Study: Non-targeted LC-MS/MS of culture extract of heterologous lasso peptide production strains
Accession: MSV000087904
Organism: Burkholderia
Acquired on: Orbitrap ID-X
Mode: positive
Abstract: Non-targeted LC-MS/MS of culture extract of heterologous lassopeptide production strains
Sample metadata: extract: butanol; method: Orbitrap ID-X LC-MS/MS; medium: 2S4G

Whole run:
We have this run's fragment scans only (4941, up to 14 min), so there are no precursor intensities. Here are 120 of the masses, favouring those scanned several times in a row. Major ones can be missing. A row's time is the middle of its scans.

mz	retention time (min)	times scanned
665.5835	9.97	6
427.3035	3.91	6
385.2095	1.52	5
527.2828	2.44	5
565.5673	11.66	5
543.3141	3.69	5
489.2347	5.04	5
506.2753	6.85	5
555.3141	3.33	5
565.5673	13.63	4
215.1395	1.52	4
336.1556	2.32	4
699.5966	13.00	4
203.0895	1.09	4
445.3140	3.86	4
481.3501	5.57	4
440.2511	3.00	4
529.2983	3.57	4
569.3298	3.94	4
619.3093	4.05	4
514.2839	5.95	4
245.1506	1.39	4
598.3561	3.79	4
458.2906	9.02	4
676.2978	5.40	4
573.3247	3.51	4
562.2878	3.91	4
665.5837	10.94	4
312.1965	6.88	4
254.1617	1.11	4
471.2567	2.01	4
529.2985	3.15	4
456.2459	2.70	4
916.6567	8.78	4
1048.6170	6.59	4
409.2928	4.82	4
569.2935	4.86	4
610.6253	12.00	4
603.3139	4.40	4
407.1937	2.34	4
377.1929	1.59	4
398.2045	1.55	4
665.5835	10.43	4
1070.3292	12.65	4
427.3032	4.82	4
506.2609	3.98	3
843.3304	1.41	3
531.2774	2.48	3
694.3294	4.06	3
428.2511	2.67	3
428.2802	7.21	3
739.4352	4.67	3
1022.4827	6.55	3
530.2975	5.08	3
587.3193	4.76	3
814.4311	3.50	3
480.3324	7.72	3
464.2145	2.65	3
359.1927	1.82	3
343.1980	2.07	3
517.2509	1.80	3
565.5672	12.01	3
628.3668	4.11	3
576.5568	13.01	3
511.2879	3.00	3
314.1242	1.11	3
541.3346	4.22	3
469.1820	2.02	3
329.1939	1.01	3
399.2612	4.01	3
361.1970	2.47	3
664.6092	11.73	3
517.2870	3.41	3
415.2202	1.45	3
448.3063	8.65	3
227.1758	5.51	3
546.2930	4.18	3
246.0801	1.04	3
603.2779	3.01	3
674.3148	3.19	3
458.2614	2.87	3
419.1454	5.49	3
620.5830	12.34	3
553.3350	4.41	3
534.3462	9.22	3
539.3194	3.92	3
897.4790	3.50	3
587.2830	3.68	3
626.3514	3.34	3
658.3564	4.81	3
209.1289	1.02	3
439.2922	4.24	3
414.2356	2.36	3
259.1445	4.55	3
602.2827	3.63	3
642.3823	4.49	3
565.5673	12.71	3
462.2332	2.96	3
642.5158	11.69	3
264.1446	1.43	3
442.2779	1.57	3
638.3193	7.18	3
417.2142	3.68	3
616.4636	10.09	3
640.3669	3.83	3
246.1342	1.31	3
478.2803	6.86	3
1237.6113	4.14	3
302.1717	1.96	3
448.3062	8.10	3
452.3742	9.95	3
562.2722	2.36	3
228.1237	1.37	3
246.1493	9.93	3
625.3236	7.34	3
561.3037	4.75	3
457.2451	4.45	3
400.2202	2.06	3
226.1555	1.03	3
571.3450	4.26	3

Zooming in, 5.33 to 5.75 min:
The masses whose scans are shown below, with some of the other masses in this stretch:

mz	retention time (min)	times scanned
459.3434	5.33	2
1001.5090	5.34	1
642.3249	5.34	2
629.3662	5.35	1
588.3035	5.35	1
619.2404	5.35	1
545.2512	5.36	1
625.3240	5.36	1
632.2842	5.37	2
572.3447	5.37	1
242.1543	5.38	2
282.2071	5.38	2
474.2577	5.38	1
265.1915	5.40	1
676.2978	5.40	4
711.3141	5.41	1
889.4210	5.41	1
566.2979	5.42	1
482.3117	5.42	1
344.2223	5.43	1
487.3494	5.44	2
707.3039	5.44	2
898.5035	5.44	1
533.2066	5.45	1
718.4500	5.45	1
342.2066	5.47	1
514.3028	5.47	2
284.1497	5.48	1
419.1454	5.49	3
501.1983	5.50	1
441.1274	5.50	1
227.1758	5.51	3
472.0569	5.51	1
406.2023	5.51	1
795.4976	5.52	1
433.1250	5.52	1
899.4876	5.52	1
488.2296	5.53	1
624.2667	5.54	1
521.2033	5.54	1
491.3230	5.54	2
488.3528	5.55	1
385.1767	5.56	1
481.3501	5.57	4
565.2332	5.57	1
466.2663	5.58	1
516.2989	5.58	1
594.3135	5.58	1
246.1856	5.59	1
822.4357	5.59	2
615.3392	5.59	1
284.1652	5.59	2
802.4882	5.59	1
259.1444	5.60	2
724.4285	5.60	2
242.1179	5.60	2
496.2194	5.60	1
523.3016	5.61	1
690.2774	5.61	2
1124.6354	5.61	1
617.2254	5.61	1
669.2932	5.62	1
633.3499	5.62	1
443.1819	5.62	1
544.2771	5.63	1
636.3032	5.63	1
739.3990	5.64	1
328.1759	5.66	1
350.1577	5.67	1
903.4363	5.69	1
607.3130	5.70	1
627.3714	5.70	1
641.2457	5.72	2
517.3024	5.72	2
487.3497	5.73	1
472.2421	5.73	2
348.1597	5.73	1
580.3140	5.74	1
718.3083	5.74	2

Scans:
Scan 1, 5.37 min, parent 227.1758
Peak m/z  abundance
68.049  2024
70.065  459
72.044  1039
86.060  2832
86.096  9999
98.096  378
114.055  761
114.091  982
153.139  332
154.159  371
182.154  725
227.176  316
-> The ion is C12H23N2O2+. (p = 0.99). Likely class: Carboxylic acids and derivatives.
Peak formulas, by exact mass:
  m/z 227.176 C12H23N2O2+ precursor
  m/z 182.154 C11H20NO+ loss of CH3NO
  m/z 114.091 C6H12NO+
  m/z 114.055 C5H8NO2+
  m/z 86.096 C5H12N+
  m/z 86.060 C4H8NO+
  m/z 72.044 C3H6NO+
  m/z 70.065 C4H8N+
  m/z 68.049 C4H6N+

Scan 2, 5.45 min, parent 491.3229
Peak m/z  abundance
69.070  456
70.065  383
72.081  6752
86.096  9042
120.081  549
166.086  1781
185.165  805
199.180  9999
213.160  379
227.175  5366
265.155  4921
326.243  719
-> Likely formula C26H42N4O5 ([M+H]+, ion C26H43N4O5+). (p = 0.99).
Candidates for C26H42N4O5 [M+H]+, with the chance of each:
  0.13 CC(C)CC(N)C(=O)NC(CC(C)C)C(=O)NC(C(=O)NC(Cc1ccccc1)C(=O)O)C(C)C
  0.03 CCC(C)C(NC(=O)C(N)CC(C)C)C(=O)NC(C(=O)NC(Cc1ccccc1)C(=O)O)C(C)C (in silico)
  0.84 other
Peak formulas, by exact mass:
  m/z 326.243 C17H32N3O3+
  m/z 265.155 C14H21N2O3+
  m/z 227.175 C12H23N2O2+
  m/z 199.180 C11H23N2O+
  m/z 185.165 C10H21N2O+
  m/z 166.086 C9H12NO2+
  m/z 120.081 C8H10N+
  m/z 86.096 C5H12N+
  m/z 72.081 C4H10N+
  m/z 69.070 C5H9+

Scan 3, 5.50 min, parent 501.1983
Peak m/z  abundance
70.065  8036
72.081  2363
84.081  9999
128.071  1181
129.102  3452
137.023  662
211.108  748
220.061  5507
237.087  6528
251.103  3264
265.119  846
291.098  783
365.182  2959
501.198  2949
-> By mass alone: 129.102 C6H13N2O+, 128.071 C6H10NO2+, 84.081 C5H10N+, 72.081 C4H10N+, 70.065 C4H8N+. Candidate ion formulas, none certain: C24H29N4O8+, score 0.27. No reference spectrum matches.

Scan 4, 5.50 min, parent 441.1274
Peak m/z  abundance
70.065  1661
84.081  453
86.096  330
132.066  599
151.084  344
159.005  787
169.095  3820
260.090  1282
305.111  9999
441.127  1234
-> [M+Na]+ of C20H22N2O8; best candidate, uncertain: Azotochelin, O=C(NCCCCC(NC(=O)c1cccc(O)c1O)C(=O)O)c1cccc(O)c1O. (p = 0.50). Likely class: Benzene and substituted derivatives.
Candidates for C20H22N2O8 [M+Na]+, with the chance of each:
  0.50 Azotochelin, O=C(NCCCCC(NC(=O)c1cccc(O)c1O)C(=O)O)c1cccc(O)c1O
  0.50 other
Peak formulas, by exact mass:
  m/z 441.127 C20H22N2NaO8+ precursor
  m/z 305.111 C13H18N2NaO5+
  m/z 260.090 C12H15NNaO4+
  m/z 169.095 C6H14N2NaO2+
  m/z 159.005 C7H4NaO3+
  m/z 132.066 C5H10NO3+
  m/z 84.081 C5H10N+
  m/z 70.065 C4H8N+

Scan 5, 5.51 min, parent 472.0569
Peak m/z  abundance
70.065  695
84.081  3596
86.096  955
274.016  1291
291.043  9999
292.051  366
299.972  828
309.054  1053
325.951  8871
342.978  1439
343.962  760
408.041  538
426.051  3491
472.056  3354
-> Precursor loses CH2O2 to 426.051. By mass alone: 86.096 C5H12N+, 84.081 C5H10N+, 70.065 C4H8N+. Formula: undetermined. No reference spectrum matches.

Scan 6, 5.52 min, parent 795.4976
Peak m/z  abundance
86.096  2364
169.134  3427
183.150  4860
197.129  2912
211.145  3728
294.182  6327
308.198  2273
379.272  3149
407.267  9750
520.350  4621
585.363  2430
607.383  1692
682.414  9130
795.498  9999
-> By mass alone: 169.134 C9H17N2O+, 86.096 C5H12N+. Formula: undetermined. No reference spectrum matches.

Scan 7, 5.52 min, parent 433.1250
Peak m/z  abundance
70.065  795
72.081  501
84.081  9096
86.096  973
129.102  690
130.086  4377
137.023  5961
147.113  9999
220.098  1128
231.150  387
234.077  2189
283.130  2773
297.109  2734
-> By mass alone: 147.113 C6H15N2O2+, 130.086 C6H12NO2+, 129.102 C6H13N2O+, 86.096 C5H12N+, 84.081 C5H10N+, 72.081 C4H10N+, 70.065 C4H8N+. Candidate ion formulas, none certain: C21H25N2O4S2+, score 0.49. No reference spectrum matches.

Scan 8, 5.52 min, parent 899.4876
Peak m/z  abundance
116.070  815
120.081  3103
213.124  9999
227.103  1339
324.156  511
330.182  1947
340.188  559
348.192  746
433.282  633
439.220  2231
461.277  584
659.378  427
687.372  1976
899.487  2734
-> By mass alone: 120.081 C8H10N+, 116.070 C5H10NO2+. Formula: undetermined. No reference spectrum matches.

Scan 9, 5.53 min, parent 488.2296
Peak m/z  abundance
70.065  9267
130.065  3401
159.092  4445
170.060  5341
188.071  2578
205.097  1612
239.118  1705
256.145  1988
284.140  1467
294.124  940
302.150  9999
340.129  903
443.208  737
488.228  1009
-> [M+H]+ of C27H29N5O4; probably NC(Cc1c[nH]c2ccccc12)C(=O)N1CCCC1C(=O)NC(Cc1c[nH]c2ccccc12)C(=O)O or a near isomer. (p = 0.72).
Peak formulas, by exact mass:
  m/z 488.228 C27H30N5O4+ precursor
  m/z 443.208 C26H27N4O3+ loss of CH3NO
  m/z 340.129 C18H18N3O4+
  m/z 302.150 C16H20N3O3+
  m/z 294.124 C17H16N3O2+
  m/z 284.140 C16H18N3O2+
  m/z 256.145 C15H18N3O+
  m/z 239.118 C15H15N2O+
  m/z 205.097 C11H13N2O2+
  m/z 188.071 C11H10NO2+
  m/z 170.060 C11H8NO+
  m/z 159.092 C10H11N2+
  m/z 130.065 C9H8N+
  m/z 70.065 C4H8N+

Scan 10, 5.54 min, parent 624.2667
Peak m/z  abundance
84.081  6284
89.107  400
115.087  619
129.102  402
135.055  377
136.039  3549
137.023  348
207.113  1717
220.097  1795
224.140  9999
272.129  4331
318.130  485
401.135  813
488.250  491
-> By mass alone: 115.087 C5H11N2O+, 84.081 C5H10N+. Formula: undetermined. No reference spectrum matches.

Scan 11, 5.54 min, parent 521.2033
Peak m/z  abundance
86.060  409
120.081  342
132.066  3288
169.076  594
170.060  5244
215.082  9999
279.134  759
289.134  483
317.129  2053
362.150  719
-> By mass alone: 132.066 C5H10NO3+. Candidate ion formulas, none certain: C27H29N4O7+, score 0.26. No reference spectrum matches.

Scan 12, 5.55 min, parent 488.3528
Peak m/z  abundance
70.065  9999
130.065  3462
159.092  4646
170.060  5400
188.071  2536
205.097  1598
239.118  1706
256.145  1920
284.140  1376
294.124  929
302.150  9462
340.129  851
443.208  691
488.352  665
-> Likely formula C24H46N4O6 ([M+H]+, ion C24H47N4O6+). (p = 0.85) Likely class: Carboxylic acids and derivatives. The selected precursor is its M+1 isotope peak.

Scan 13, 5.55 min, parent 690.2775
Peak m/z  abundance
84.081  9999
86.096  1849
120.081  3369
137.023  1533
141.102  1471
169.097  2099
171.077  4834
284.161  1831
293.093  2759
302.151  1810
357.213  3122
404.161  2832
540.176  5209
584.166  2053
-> By mass alone: 171.077 C7H11N2O3+, 169.097 C8H13N2O2+, 141.102 C7H13N2O+, 120.081 C8H10N+, 86.096 C5H12N+, 84.081 C5H10N+. Candidate ion formulas, none certain: C35H40N5O10+, score 0.11. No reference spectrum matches.

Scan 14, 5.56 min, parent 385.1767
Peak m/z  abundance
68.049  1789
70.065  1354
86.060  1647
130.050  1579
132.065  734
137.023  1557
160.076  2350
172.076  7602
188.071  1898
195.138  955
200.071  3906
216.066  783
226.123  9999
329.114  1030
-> Best ion formula, uncertain: C21H25N2O5+. (p = 0.72).
Peak formulas, by exact mass:
  m/z 329.114 C17H17N2O5+ loss of C4H8
  m/z 226.123 C15H16NO+
  m/z 216.066 C12H10NO3+
  m/z 200.071 C12H10NO2+
  m/z 195.138 C12H19O2+
  m/z 188.071 C11H10NO2+
  m/z 172.076 C11H10NO+
  m/z 160.076 C10H10NO+
  m/z 137.023 C7H5O3+
  m/z 132.065 C5H10NO3+
  m/z 130.050 C5H8NO3+
  m/z 86.060 C4H8NO+
  m/z 70.065 C4H8N+
  m/z 68.049 C4H6N+

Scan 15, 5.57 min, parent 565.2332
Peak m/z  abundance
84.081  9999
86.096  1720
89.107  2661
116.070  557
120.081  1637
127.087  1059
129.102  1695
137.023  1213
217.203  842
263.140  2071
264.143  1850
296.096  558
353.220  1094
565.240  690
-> By mass alone: 129.102 C6H13N2O+, 127.087 C6H11N2O+, 120.081 C8H10N+, 116.070 C5H10NO2+, 89.107 C4H13N2+, 86.096 C5H12N+, 84.081 C5H10N+. Candidate ion formulas, none certain: C26H37N4O8S+, score 0.10. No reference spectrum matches.

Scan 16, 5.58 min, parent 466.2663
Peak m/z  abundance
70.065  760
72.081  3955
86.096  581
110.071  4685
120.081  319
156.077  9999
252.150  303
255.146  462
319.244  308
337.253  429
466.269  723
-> Likely formula C22H35N5O6 ([M+H]+, ion C22H36N5O6+). (p = 0.81).
Peak formulas, by exact mass:
  m/z 466.269 C22H36N5O6+ precursor
  m/z 255.146 C11H19N4O3+
  m/z 156.077 C6H10N3O2+
  m/z 110.071 C5H8N3+
  m/z 86.096 C5H12N+
  m/z 72.081 C4H10N+
  m/z 70.065 C4H8N+

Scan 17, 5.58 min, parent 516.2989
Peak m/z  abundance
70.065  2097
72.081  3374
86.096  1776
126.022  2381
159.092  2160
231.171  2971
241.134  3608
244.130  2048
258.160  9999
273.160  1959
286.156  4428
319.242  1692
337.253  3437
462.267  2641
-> Precursor loses 3 H2O to 462.267. By mass alone: 159.092 C10H11N2+, 86.096 C5H12N+, 72.081 C4H10N+, 70.065 C4H8N+. Formula: undetermined. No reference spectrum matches.

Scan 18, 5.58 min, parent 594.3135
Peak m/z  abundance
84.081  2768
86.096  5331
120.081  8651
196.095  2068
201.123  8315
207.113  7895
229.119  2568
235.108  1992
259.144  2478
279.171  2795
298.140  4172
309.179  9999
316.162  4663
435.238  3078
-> Best ion formula, uncertain: C28H44N5O9+. (p = 0.79).
Candidates for C28H43N5O9 [M+H]+, with the chance of each:
  0.19 CC(C)CC(NC(=O)C(NC(=O)C(N)CCC(=O)O)C(C)C)C(=O)NC(Cc1ccccc1)C(=O)NC(CO)C(=O)O
  0.81 other
Peak formulas, by exact mass:
  m/z 316.162 C12H22N5O5+
  m/z 298.140 C13H20N3O5+
  m/z 279.171 C15H23N2O3+
  m/z 259.144 C15H19N2O2+
  m/z 235.108 C12H15N2O3+
  m/z 229.119 C10H17N2O4+
  m/z 207.113 C11H15N2O2+
  m/z 201.123 C9H17N2O3+
  m/z 120.081 C8H10N+
  m/z 86.096 C5H12N+
  m/z 84.081 C5H10N+

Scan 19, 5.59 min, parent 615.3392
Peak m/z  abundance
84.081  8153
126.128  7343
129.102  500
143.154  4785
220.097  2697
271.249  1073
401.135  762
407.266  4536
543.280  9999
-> Best ion formula, uncertain: C32H47N4O8+. (p = 0.51).
Peak formulas, by exact mass:
  m/z 543.280 C28H39N4O7+ loss of C4H8O
  m/z 401.135 C20H21N2O7+
  m/z 271.249 C14H31N4O+
  m/z 220.097 C12H14NO3+
  m/z 143.154 C8H19N2+
  m/z 129.102 C6H13N2O+
  m/z 126.128 C8H16N+
  m/z 84.081 C5H10N+

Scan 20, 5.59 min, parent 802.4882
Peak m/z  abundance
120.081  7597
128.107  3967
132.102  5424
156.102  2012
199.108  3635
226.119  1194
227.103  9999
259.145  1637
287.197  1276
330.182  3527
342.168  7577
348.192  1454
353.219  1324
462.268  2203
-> By mass alone: 156.102 C8H14NO2+, 132.102 C6H14NO2+, 128.107 C7H14NO+, 120.081 C8H10N+. Formula: undetermined. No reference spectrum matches.

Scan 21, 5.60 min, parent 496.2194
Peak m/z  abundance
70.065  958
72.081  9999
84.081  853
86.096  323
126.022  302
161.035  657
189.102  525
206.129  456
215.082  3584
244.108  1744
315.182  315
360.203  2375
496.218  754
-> Likely formula C25H29N5O6 ([M+H]+, ion C25H30N5O6+). (p = 0.78).
Peak formulas, by exact mass:
  m/z 496.218 C25H30N5O6+ precursor
  m/z 360.203 C18H26N5O3+
  m/z 244.108 C13H14N3O2+
  m/z 215.082 C12H11N2O2+
  m/z 206.129 C11H16N3O+
  m/z 189.102 C11H13N2O+
  m/z 161.035 C8H5N2O2+
  m/z 84.081 C5H10N+
  m/z 72.081 C4H10N+
  m/z 70.065 C4H8N+

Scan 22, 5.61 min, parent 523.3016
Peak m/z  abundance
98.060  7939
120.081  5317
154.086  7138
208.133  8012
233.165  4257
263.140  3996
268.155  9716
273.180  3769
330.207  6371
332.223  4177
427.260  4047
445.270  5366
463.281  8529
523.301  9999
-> Likely formula C27H42N2O8 ([M+H]+, ion C27H43N2O8+). (p = 0.77).
Peak formulas, by exact mass:
  m/z 523.301 C27H43N2O8+ precursor
  m/z 463.281 C25H39N2O6+ loss of C2H4O2
  m/z 445.270 C25H37N2O5+ loss of C2H6O3
  m/z 427.260 C25H35N2O4+
  m/z 332.223 C20H30NO3+
  m/z 330.207 C20H28NO3+
  m/z 268.155 C14H22NO4+
  m/z 263.140 C14H19N2O3+
  m/z 233.165 C14H21N2O+
  m/z 208.133 C12H18NO2+
  m/z 154.086 C8H12NO2+
  m/z 120.081 C8H10N+
  m/z 98.060 C5H8NO+

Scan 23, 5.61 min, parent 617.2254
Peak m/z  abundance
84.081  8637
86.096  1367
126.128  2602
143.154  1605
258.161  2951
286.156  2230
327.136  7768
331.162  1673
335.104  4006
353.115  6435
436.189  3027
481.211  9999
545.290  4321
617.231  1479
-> By mass alone: 143.154 C8H19N2+, 126.128 C8H16N+, 86.096 C5H12N+, 84.081 C5H10N+. Formula: undetermined. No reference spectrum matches.

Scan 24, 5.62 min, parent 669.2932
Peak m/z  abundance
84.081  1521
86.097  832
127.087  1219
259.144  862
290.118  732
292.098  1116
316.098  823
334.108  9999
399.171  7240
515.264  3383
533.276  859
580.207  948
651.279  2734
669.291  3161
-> By mass alone: 127.087 C6H11N2O+, 86.097 C5H12N+, 84.081 C5H10N+. Candidate ion formulas, none certain: C37H41N4O8+, score 0.35. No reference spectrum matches.

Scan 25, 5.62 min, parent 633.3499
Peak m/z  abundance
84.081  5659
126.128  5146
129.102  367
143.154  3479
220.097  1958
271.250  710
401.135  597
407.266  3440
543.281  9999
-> By mass alone: 143.154 C8H19N2+, 126.128 C8H16N+, 84.081 C5H10N+. Candidate ion formulas, none certain: C32H49N4O9+, score 0.49. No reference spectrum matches.

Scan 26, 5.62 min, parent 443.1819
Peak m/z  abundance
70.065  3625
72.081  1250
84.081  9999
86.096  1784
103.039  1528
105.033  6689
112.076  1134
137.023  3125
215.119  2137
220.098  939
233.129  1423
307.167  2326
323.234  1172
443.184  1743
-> Candidate ion formulas, none certain: C23H27N2O7+, score 0.69. Top candidate: [M+H]+ of C23H26N2O7. Under C23H27N2O7+: peaks explained: 307.167 C16H23N2O4+, 233.129 C13H17N2O2+, 220.098 C12H14NO3+, 215.119 C13H15N2O+, 137.023 C7H5O3+, 112.076 C6H10NO+, 105.033 C7H5O+, 103.039 C4H7O3+, 86.096 C5H12N+, 84.081 C5H10N+, 72.081 C4H10N+, 70.065 C4H8N+. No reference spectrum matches.

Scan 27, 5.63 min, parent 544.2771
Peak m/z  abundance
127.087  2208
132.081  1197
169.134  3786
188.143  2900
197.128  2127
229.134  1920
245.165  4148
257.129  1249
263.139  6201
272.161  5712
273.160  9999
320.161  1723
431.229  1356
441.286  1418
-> Likely formula C27H37N5O7 ([M+H]+, ion C27H38N5O7+). (p = 0.78).
Peak formulas, by exact mass:
  m/z 441.286 C25H37N4O3+
  m/z 431.229 C22H31N4O5+
  m/z 320.161 C16H22N3O4+
  m/z 273.160 C16H21N2O2+
  m/z 272.161 C12H22N3O4+
  m/z 263.139 C14H19N2O3+
  m/z 257.129 C15H17N2O2+
  m/z 245.165 C15H21N2O+
  m/z 229.134 C14H17N2O+
  m/z 197.128 C10H17N2O2+
  m/z 188.143 C13H18N+
  m/z 169.134 C9H17N2O+
  m/z 132.081 C9H10N+
  m/z 127.087 C6H11N2O+

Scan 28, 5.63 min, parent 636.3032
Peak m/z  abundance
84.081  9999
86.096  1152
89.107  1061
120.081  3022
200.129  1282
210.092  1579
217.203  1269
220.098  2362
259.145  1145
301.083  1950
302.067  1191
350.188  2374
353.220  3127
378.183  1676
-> Best ion formula, uncertain: C33H42N5O8+. (p = 0.63).
Peak formulas, by exact mass:
  m/z 220.098 C12H14NO3+
  m/z 217.203 C10H25N4O+
  m/z 210.092 C14H12NO+
  m/z 200.129 C10H18NO3+
  m/z 120.081 C8H10N+
  m/z 89.107 C4H13N2+
  m/z 86.096 C5H12N+
  m/z 84.081 C5H10N+

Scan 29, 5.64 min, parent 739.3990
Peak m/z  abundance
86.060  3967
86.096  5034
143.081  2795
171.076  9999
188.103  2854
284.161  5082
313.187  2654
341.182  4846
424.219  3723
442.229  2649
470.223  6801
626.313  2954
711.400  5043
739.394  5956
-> By mass alone: 171.076 C7H11N2O3+, 143.081 C6H11N2O2+, 86.096 C5H12N+, 86.060 C4H8NO+. Formula: undetermined. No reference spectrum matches.

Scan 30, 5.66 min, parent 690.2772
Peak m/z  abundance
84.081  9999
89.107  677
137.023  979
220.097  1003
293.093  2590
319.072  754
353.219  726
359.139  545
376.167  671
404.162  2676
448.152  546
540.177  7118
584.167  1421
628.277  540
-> By mass alone: 89.107 C4H13N2+, 84.081 C5H10N+. Candidate ion formulas, none certain: C35H40N5O10+, score 0.21. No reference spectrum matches.

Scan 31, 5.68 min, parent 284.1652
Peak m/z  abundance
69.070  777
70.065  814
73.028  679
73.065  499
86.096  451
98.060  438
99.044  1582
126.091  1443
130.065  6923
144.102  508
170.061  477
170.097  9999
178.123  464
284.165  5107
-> The ion is C18H22NO2+. A better scan would help confirm this. (p = 0.94).
Peak formulas, by exact mass:
  m/z 284.165 C18H22NO2+ precursor
  m/z 178.123 C11H16NO+
  m/z 170.097 C12H12N+
  m/z 170.061 C11H8NO+
  m/z 144.102 C7H14NO2+
  m/z 130.065 C9H8N+
  m/z 126.091 C7H12NO+
  m/z 99.044 C5H7O2+
  m/z 98.060 C5H8NO+
  m/z 86.096 C5H12N+
  m/z 73.065 C4H9O+
  m/z 73.028 C3H5O2+
  m/z 70.065 C4H8N+
  m/z 69.070 C5H9+

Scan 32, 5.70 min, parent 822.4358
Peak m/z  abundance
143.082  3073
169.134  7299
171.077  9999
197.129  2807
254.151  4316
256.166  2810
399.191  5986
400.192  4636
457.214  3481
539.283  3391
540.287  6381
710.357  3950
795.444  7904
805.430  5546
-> By mass alone: 171.077 C7H11N2O3+, 169.134 C9H17N2O+, 143.082 C6H11N2O2+. Formula: undetermined. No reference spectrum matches.

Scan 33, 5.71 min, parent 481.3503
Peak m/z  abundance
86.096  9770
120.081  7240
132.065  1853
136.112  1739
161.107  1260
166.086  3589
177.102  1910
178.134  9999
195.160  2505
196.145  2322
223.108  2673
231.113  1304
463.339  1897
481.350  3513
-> Likely formula C24H44N6O4 ([M+H]+, ion C24H45N6O4+). (p = 0.80). Likely class: Carboxylic acids and derivatives.
Peak formulas, by exact mass:
  m/z 481.350 C24H45N6O4+ precursor
  m/z 463.339 C24H43N6O3+ loss of H2O
  m/z 231.113 C13H15N2O2+
  m/z 223.108 C11H15N2O3+
  m/z 196.145 C10H18N3O+
  m/z 195.160 C10H19N4+
  m/z 178.134 C10H16N3+
  m/z 177.102 C10H13N2O+
  m/z 166.086 C9H12NO2+
  m/z 161.107 C10H13N2+
  m/z 136.112 C9H14N+
  m/z 132.065 C5H10NO3+
  m/z 120.081 C8H10N+
  m/z 86.096 C5H12N+

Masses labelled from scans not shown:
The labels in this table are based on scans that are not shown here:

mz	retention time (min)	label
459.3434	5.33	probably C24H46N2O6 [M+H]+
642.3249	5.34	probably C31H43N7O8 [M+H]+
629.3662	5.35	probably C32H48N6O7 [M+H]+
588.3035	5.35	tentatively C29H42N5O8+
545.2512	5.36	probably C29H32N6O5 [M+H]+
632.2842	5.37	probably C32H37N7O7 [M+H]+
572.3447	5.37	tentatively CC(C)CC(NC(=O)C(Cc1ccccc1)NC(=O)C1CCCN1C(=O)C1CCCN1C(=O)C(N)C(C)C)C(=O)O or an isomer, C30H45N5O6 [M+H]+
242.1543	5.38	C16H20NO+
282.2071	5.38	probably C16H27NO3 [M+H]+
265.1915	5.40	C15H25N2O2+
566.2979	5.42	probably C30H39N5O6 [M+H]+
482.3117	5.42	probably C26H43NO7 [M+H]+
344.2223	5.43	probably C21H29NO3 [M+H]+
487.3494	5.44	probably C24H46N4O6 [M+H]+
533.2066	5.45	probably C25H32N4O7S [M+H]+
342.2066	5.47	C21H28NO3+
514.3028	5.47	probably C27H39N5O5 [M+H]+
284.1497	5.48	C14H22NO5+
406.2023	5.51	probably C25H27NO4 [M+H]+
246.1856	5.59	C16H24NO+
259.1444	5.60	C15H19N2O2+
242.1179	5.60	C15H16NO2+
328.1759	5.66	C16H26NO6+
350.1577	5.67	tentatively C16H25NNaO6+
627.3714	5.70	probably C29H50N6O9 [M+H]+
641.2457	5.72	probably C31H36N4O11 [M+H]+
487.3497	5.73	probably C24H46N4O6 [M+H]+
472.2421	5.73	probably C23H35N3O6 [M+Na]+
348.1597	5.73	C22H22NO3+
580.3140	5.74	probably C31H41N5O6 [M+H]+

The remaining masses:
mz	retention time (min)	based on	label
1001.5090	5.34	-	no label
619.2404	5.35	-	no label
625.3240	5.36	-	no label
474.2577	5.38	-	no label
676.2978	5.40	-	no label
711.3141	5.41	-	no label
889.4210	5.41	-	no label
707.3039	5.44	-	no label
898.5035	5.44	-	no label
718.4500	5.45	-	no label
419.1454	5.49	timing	probably [M+H]+ of the molecule that gives 441.1274 (tentatively Azotochelin)
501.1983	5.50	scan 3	no label
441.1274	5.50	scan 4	tentatively Azotochelin, C20H22N2O8 [M+Na]+
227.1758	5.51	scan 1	C12H23N2O2+
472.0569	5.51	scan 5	no label
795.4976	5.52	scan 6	no label
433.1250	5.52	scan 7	no label
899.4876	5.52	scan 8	no label
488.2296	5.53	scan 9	likely NC(Cc1c[nH]c2ccccc12)C(=O)N1CCCC1C(=O)NC(Cc1c[nH]c2ccccc12)C(=O)O or an isomer, C27H29N5O4 [M+H]+
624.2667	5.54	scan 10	no label
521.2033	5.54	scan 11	no label
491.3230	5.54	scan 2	probably C26H42N4O5 [M+H]+
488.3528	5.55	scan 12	perhaps an isotope peak of C24H47N4O6+
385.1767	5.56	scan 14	tentatively C21H25N2O5+
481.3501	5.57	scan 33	probably C24H44N6O4 [M+H]+
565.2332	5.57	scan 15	no label
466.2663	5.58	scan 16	probably C22H35N5O6 [M+H]+
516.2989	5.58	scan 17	no label
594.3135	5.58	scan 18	tentatively C28H44N5O9+
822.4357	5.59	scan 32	no label
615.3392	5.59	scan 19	tentatively C32H47N4O8+
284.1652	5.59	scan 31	probably C18H22NO2+
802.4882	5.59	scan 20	no label
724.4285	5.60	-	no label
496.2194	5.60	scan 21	probably C25H29N5O6 [M+H]+
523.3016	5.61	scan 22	probably C27H42N2O8 [M+H]+
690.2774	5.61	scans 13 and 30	no label
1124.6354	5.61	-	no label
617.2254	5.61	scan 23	no label
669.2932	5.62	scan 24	no label
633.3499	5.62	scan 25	no label
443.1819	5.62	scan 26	no label
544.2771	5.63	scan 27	probably C27H37N5O7 [M+H]+
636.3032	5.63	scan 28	tentatively C33H42N5O8+
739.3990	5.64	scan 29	no label
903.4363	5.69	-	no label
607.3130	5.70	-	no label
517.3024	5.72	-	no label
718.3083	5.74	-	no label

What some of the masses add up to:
- At 5.50 min, 2 masses probably come from one molecule, tentatively Azotochelin (C20H22N2O8): 441.1274 [M+Na]+ and 419.1454 [M+H]+.